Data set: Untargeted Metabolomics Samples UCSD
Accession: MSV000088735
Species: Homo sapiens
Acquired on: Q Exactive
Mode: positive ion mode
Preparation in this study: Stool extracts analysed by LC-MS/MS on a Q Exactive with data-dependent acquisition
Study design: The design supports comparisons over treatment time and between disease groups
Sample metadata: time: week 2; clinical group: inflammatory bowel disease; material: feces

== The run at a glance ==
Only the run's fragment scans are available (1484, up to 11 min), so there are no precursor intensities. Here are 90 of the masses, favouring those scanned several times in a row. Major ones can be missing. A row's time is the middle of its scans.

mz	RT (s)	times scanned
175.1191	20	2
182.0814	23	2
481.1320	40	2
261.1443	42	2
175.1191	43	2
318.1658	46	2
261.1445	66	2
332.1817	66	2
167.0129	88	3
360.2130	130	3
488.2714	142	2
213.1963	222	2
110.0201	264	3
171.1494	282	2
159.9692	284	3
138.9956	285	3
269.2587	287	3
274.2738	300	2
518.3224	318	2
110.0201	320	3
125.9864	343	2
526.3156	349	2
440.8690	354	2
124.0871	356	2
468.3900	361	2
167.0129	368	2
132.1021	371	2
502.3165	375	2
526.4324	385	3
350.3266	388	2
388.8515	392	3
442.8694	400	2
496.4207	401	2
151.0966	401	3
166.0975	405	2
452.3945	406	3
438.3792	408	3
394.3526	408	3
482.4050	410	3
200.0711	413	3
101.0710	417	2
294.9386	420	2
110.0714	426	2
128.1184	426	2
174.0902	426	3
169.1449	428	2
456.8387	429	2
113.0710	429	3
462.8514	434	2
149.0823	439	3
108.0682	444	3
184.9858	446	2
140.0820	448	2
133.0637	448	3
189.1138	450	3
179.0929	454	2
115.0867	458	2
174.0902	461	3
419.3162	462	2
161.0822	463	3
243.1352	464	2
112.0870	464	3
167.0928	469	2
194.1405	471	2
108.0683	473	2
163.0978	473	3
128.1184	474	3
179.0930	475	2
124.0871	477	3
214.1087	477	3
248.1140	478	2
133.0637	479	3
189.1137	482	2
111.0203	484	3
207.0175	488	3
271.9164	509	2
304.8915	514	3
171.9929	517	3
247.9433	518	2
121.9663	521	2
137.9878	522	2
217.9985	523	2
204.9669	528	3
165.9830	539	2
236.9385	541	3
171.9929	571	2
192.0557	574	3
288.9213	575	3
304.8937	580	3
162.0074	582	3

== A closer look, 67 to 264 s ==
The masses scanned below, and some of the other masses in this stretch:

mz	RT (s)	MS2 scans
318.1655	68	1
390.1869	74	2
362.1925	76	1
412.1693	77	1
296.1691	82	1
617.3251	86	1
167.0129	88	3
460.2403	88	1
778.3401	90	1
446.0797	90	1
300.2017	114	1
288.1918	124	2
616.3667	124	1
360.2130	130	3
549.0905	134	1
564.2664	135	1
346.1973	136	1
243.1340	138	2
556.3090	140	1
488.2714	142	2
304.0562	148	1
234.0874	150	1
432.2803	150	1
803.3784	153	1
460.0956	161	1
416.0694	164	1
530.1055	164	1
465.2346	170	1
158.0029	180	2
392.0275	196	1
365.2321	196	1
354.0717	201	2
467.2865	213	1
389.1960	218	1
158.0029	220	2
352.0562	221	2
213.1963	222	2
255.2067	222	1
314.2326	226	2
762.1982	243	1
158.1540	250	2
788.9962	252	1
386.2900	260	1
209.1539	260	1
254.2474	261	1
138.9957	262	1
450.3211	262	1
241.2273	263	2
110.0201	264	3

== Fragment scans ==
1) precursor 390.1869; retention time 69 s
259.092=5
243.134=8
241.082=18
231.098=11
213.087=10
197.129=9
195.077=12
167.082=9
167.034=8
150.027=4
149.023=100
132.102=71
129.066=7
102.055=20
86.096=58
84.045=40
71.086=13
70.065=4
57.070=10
[M+H]+ of C16H27N3O8; a weak lead is Glu-Glu-Leu, CC(C)CC(NC(=O)C(CCC(=O)O)NC(=O)C(N)CCC(=O)O)C(=O)O or something close to it. Class: Polypeptides.
Chance of each structure for C16H27N3O8 [M+H]+: Glu-Glu-Leu, CC(C)CC(NC(=O)C(CCC(=O)O)NC(=O)C(N)CCC(=O)O)C(=O)O (0.34) | Glu-Glu-Ile, CCC(C)C(NC(=O)C(CCC(=O)O)NC(=O)C(N)CCC(=O)O)C(=O)O (0.10) | other (0.56)
Annotated peaks: 57.070 = C4H9+ | 70.065 = C4H8N+ | 71.086 = C5H11+ | 84.045 = C4H6NO+ | 86.096 = C5H12N+ | 102.055 = C4H8NO2+ | 129.066 = C5H9N2O2+ | 132.102 = C6H14NO2+ | 149.023 = C8H5O3+ | 167.034 = C8H7O4+ | 167.082 = C8H11N2O2+ | 195.077 = C9H11N2O3+ | 197.129 = C10H17N2O2+ | 213.087 = C9H13N2O4+ | 231.098 = C9H15N2O5+ | 241.082 = C10H13N2O5+ | 243.134 = C11H19N2O4+ | 259.092 = C10H15N2O6+

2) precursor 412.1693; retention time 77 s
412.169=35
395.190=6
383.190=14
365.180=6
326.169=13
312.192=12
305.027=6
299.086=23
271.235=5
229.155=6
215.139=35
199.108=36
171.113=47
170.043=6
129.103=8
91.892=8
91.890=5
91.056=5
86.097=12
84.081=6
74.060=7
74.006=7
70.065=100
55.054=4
Elutes with scan 1, and the two masses fit one molecule, C16H27N3O8, as [M+H]+ there and [M+Na]+ here. [M+Na]+ of C16H27N3O8; a weak lead is Glu-Glu-Leu, CC(C)CC(NC(=O)C(CCC(=O)O)NC(=O)C(N)CCC(=O)O)C(=O)O or something close to it. Class: Polypeptides. Another ion of the same compound would help confirm this.
Annotated peaks: 55.054 = C4H7+ | 70.065 = C4H8N+ | 74.060 = C3H8NO+ | 84.081 = C5H10N+ | 86.097 = C5H12N+ | 129.103 = C6H13N2O+ | 170.043 = C5H9NNaO4+ | 171.113 = C8H15N2O2+ | 199.108 = C9H15N2O3+ | 215.139 = C10H19N2O3+ | 229.155 = C11H21N2O3+ | 299.086 = C10H16N2NaO7+ | 326.169 = C13H25N3NaO5+ loss of C3H2O3 | 412.169 = precursor

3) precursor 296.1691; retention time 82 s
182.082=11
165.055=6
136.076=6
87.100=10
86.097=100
Small ions: 136.076 C8H10NO+, 86.097 C5H12N+. Formula: undetermined. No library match.

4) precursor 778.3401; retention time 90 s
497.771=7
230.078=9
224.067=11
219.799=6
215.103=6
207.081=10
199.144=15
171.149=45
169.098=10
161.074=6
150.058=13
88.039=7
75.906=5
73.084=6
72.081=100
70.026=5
Small ions: 171.149 C9H19N2O+, 169.098 C8H13N2O2+, 88.039 C3H6NO2+, 72.081 C4H10N+. Formula: undetermined. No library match.

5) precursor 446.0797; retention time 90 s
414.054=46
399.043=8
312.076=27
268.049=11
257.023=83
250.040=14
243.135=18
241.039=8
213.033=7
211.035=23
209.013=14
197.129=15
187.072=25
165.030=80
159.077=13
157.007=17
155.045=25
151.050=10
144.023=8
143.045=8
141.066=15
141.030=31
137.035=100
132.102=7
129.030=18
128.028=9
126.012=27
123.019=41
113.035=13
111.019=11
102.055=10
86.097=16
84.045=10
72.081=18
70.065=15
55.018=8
Precursor loses CH4O to 414.054. Small ions: 159.077 C6H11N2O3+, 155.045 C6H7N2O3+, 143.045 C5H7N2O3+, 141.066 C6H9N2O2+, 141.030 C5H5N2O3+, 132.102 C6H14NO2+, 123.019 C5H3N2O2+, 113.035 C4H5N2O2+, 111.019 C4H3N2O2+, 102.055 C4H8NO2+, 86.097 C5H12N+, 84.045 C4H6NO+, 72.081 C4H10N+, 70.065 C4H8N+, 55.018 C3H3O+. Ranked ion formulas (unconfirmed): C15H20N5O7S2+ 0.37. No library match.

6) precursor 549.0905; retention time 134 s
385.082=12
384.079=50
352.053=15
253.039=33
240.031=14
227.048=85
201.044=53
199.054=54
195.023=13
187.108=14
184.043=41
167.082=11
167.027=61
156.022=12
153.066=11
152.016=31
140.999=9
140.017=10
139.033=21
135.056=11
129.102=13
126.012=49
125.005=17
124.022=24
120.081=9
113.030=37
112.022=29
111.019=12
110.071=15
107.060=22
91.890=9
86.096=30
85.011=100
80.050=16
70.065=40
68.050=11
Small ions: 167.082 C8H11N2O2+, 153.066 C7H9N2O2+, 129.102 C6H13N2O+, 120.081 C8H10N+, 111.019 C4H3N2O2+, 110.071 C5H8N3+, 107.060 C6H7N2+, 86.096 C5H12N+, 80.050 C5H6N+, 70.065 C4H8N+, 68.050 C4H6N+. Formula: undetermined. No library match.

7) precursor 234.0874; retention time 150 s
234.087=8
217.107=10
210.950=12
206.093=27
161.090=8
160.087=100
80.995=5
Ion C11H12N3O3+, likely [M+H]+ of C11H11N3O3; structure open.
Annotated peaks: 160.087 = C9H10N3+ loss of C2H2O3 | 206.093 = C10H12N3O2+ loss of CO | 234.087 = precursor

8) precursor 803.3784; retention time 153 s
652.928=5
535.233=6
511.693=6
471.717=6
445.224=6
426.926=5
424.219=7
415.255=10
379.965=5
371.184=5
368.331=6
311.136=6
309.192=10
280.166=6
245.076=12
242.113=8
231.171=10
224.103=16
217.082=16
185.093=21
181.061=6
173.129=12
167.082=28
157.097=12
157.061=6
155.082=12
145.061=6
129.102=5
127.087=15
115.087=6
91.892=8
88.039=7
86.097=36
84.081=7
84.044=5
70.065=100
Ion C33H55N8O15+, likely [M+H]+ of C33H54N8O15; structure open. Class: Polypeptides.
Annotated peaks: 70.065 = C4H8N+ | 84.044 = C4H6NO+ | 84.081 = C5H10N+ | 86.097 = C5H12N+ | 88.039 = C3H6NO2+ | 115.087 = C5H11N2O+ | 127.087 = C6H11N2O+ | 129.102 = C6H13N2O+ | 145.061 = C5H9N2O3+ | 155.082 = C7H11N2O2+ | 157.061 = C6H9N2O3+ | 157.097 = C7H13N2O2+ | 167.082 = C8H11N2O2+ | 173.129 = C8H17N2O2+ | 181.061 = C8H9N2O3+ | 185.093 = C8H13N2O3+ | 217.082 = C8H13N2O5+ | 224.103 = C10H14N3O3+ | 231.171 = C11H23N2O3+ | 245.076 = C9H13N2O6+ | 280.166 = C14H22N3O3+ | 309.192 = C15H25N4O3+ | 368.331 = C26H42N+ | 371.184 = C18H23N6O3+ | 445.224 = C14H33N6O10+

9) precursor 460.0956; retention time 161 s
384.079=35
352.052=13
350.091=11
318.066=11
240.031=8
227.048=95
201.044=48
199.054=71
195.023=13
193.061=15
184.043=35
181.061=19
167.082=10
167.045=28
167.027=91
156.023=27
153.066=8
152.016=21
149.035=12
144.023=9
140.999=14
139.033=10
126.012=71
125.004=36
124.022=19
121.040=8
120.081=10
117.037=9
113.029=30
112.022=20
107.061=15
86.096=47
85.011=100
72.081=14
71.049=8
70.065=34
Ion C16H22N5O7S2+, likely [M+H]+ of C16H21N5O7S2; structure open.
Annotated peaks: 70.065 = C4H8N+ | 71.049 = C4H7O+ | 72.081 = C4H10N+ | 85.011 = C4H5S+ | 86.096 = C5H12N+ | 107.061 = C6H7N2+ | 112.022 = C5H6NS+ | 117.037 = C5H9OS+ | 120.081 = C8H10N+ | 121.040 = C6H5N2O+ | 124.022 = C6H6NS+ | 125.004 = C4H3N3S+• | 126.012 = C4H4N3S+ | 139.033 = C6H7N2S+ | 140.999 = C4H3N3OS+• | 144.023 = C4H6N3OS+ | 149.035 = C7H5N2O2+ | 152.016 = C7H6NOS+ | 153.066 = C7H9N2O2+ | 156.023 = C5H6N3OS+ | 167.027 = C7H7N2OS+ | 167.045 = C7H7N2O3+ | 167.082 = C8H11N2O2+ | 181.061 = C8H9N2O3+ | 184.043 = C8H10NO2S+ | 193.061 = C9H9N2O3+ | 227.048 = C9H11N2O3S+ | 318.066 = C13H12N5O3S+ | 350.091 = C14H16N5O4S+ | 352.052 = C12H18NO7S2+ | 384.079 = C14H18N5O4S2+ loss of C2H4O3

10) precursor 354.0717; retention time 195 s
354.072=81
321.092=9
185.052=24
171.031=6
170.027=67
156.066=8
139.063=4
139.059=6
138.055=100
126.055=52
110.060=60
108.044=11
Putatively 4'-O-Demethyl pantoprazole sulfide (C15H13F2N3O3S, [M+H]+): COc1c(CSc2nc3ccc(OC(F)F)cc3[nH]2)[nH]ccc1=O.
Annotated peaks: 108.044 = C6H6NO+ | 110.060 = C6H8NO+ | 126.055 = C6H8NO2+ (piece *c1[nH]ccc(=O)c1OC) | 170.027 = C7H8NO2S+ (piece *SCc1[nH]ccc(=O)c1OC) | 185.052 = C8H7F2N2O+ (piece *c1nc2ccc(OC(F)F)cc2[nH]1) | 354.072 = precursor

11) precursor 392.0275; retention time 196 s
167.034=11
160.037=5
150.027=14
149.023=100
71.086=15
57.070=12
Comes out with scan 10, and the two masses fit one molecule, C15H13F2N3O3S, as [M+H]+ there and [M+K]+ here. Tentatively 4'-O-Demethyl pantoprazole sulfide, COc1c(CSc2nc3ccc(OC(F)F)cc3[nH]2)[nH]ccc1=O (C15H13F2N3O3S, [M+K]+). Class: Benzimidazoles. Another ion of the same compound would help confirm this.
Annotated peaks: 57.070 = C4H9+ | 71.086 = C5H11+ | 167.034 = C6H9F2OS+

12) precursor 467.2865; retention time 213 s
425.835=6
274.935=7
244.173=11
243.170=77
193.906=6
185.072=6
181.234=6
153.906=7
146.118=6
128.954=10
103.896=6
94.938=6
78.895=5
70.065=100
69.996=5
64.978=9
Small ions: 146.118 C7H16NO2+, 70.065 C4H8N+. Formula: undetermined. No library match.

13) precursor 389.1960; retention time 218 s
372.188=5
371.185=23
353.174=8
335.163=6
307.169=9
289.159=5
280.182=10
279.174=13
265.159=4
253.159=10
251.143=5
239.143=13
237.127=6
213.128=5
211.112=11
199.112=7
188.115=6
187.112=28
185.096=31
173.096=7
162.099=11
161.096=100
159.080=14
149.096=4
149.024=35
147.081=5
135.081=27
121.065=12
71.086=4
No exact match. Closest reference: Methylprednisolone, CC1=C2CC(=O)C=CC2(C)C2C(O)CC3(C)C(CCC3(O)C(=O)CO)C2C1 ([M+H]+ 375.2166), shifted by +13.9793 (+O -H2). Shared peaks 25, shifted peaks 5. So [M+H]+ of C22H28O6. The scaffold is a hypothesis.
Annotated peaks: 121.065 = C8H9O+ | 135.081 = C9H11O+ | 147.081 = C10H11O+ | 149.096 = C10H13O+ | 159.080 = C11H11O+ | 161.096 = C11H13O+ | 173.096 = C12H13O+ | 185.096 = C13H13O+ | 187.112 = C13H15O+ | 199.112 = C14H15O+ | 211.112 = C15H15O+ | 213.128 = C15H17O+ | 237.127 = C17H17O+ | 251.143 = C18H19O+ | 253.159 = C18H21O+ | 265.159 = C19H21O+ | 279.174 = C20H23O+ | 280.182 = C20H24O+• | 307.169 = C21H23O2+ | 353.174 = C22H25O4+ loss of 2 H2O | 371.185 = C22H27O5+ loss of H2O

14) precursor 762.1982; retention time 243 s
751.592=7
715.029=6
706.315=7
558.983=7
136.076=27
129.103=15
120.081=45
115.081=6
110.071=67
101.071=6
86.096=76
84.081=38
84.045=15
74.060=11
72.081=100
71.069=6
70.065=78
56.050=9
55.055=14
Small ions: 136.076 C8H10NO+, 129.103 C6H13N2O+, 120.081 C8H10N+, 110.071 C5H8N3+, 101.071 C4H9N2O+, 86.096 C5H12N+, 84.081 C5H10N+, 84.045 C4H6NO+, 74.060 C3H8NO+, 72.081 C4H10N+, 70.065 C4H8N+, 56.050 C3H6N+, 55.055 C4H7+. Formula: undetermined. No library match.

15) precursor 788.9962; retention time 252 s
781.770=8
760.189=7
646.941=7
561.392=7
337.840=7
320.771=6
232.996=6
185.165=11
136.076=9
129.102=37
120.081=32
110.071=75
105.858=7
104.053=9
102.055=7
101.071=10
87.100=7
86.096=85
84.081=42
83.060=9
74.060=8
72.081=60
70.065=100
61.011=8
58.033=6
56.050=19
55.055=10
Small ions: 136.076 C8H10NO+, 129.102 C6H13N2O+, 120.081 C8H10N+, 110.071 C5H8N3+, 102.055 C4H8NO2+, 101.071 C4H9N2O+, 86.096 C5H12N+, 84.081 C5H10N+, 83.060 C4H7N2+, 74.060 C3H8NO+, 72.081 C4H10N+, 70.065 C4H8N+, 56.050 C3H6N+, 55.055 C4H7+. Formula: undetermined. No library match.

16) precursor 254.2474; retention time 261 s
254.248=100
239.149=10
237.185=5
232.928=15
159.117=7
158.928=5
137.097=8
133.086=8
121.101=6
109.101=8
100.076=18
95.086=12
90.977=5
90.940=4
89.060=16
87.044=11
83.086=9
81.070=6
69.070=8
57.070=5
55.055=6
Best ion formula, uncertain: C16H32NO+.

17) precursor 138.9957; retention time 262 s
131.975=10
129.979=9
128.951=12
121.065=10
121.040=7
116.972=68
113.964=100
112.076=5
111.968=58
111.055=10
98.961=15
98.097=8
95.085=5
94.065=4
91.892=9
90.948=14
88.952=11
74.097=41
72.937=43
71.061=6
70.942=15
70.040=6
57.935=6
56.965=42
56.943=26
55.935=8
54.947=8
Reads as inorganic or metal-containing ion.

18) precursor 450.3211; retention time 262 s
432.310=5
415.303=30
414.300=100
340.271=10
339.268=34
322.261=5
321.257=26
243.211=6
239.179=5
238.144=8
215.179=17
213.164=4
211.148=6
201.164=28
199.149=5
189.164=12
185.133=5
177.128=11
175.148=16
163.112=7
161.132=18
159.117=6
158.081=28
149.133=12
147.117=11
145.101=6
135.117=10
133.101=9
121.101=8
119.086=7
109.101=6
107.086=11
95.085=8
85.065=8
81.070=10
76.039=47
[M+H]+ of C26H43NO5; probably glycodeoxycholic acid, CC(CCC(=O)NCC(=O)O)C1CCC2C3CCC4CC(O)CCC4(C)C3CC(O)C12C or a near isomer. Class: Steroids and steroid derivatives. A better scan would help confirm this.
Chance of each structure for C26H43NO5 [M+H]+: glycodeoxycholic acid, CC(CCC(=O)NCC(=O)O)C1CCC2C3CCC4CC(O)CCC4(C)C3CC(O)C12C (0.25) | other (0.75)
Annotated peaks: 76.039 = C2H6NO2+ | 81.070 = C6H9+ | 85.065 = C5H9O+ | 95.085 = C7H11+ | 107.086 = C8H11+ | 109.101 = C8H13+ | 119.086 = C9H11+ | 121.101 = C9H13+ | 133.101 = C10H13+ | 135.117 = C10H15+ | 145.101 = C11H13+ | 147.117 = C11H15+ | 149.133 = C11H17+ | 158.081 = C7H12NO3+ | 159.117 = C12H15+ | 161.132 = C12H17+ | 163.112 = C11H15O+ | 175.148 = C13H19+ | 177.128 = C12H17O+ | 185.133 = C14H17+ | 189.164 = C14H21+ | 199.149 = C15H19+ | 201.164 = C15H21+ | 211.148 = C16H19+ | 213.164 = C16H21+ | 215.179 = C16H23+ | 238.144 = C13H20NO3+ | 239.179 = C18H23+ | 243.211 = C18H27+ | 321.257 = C24H33+ | 339.268 = C24H35O+ | 414.300 = C26H40NO3+ loss of 2 H2O | 432.310 = C26H42NO4+ loss of H2O

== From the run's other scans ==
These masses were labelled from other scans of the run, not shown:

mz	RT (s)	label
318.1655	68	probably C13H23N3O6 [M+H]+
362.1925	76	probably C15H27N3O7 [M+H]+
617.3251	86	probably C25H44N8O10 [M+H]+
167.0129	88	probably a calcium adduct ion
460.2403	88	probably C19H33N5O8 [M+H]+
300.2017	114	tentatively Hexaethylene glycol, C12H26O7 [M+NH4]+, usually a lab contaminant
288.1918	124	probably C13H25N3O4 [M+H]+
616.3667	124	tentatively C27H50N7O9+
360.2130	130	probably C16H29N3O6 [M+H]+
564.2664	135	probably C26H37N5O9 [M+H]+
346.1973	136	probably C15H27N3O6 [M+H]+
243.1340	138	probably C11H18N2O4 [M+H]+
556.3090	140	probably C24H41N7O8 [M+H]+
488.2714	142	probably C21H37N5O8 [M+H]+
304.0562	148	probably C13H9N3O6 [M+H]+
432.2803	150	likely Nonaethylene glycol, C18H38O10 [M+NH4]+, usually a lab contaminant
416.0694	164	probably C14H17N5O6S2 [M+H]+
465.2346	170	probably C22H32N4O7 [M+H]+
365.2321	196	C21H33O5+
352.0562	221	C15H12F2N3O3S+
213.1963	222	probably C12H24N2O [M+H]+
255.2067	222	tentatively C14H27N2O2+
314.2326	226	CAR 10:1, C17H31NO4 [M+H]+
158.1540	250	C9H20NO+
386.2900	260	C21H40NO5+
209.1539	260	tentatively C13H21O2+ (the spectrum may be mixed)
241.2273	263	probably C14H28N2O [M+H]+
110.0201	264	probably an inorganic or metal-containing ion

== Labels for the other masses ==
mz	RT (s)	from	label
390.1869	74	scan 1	tentatively Glu-Glu-Leu or an isomer, C16H27N3O8 [M+H]+
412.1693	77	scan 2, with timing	probably [M+Na]+ of the molecule that gives 390.1869 (tentatively Glu-Glu-Leu or an isomer)
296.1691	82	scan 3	no label
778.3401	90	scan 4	no label
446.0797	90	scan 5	no label
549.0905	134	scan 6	no label
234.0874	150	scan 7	probably C11H11N3O3 [M+H]+
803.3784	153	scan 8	probably C33H54N8O15 [M+H]+
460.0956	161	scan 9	probably C16H21N5O7S2 [M+H]+
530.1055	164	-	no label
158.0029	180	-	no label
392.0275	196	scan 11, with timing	probably [M+K]+ of the molecule that gives 354.0717 (putatively 4'-O-Demethyl pantoprazole sulfide)
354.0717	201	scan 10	putatively 4'-O-Demethyl pantoprazole sulfide, C15H13F2N3O3S [M+H]+
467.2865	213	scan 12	no label
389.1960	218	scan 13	probably C22H28O6 [M+H]+
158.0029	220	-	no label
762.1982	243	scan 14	no label
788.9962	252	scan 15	no label
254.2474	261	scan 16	tentatively C16H32NO+
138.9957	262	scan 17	probably an inorganic or metal-containing ion
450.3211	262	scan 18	likely glycodeoxycholic acid or an isomer, C26H43NO5 [M+H]+

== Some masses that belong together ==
- At 74 s, 2 masses probably come from one molecule, tentatively Glu-Glu-Leu or an isomer (C16H27N3O8): 390.1869 [M+H]+ and 412.1693 [M+Na]+.
- At 201 s, 2 masses probably come from one molecule, putatively 4'-O-Demethyl pantoprazole sulfide (C15H13F2N3O3S): 354.0717 [M+H]+ and 392.0275 [M+K]+.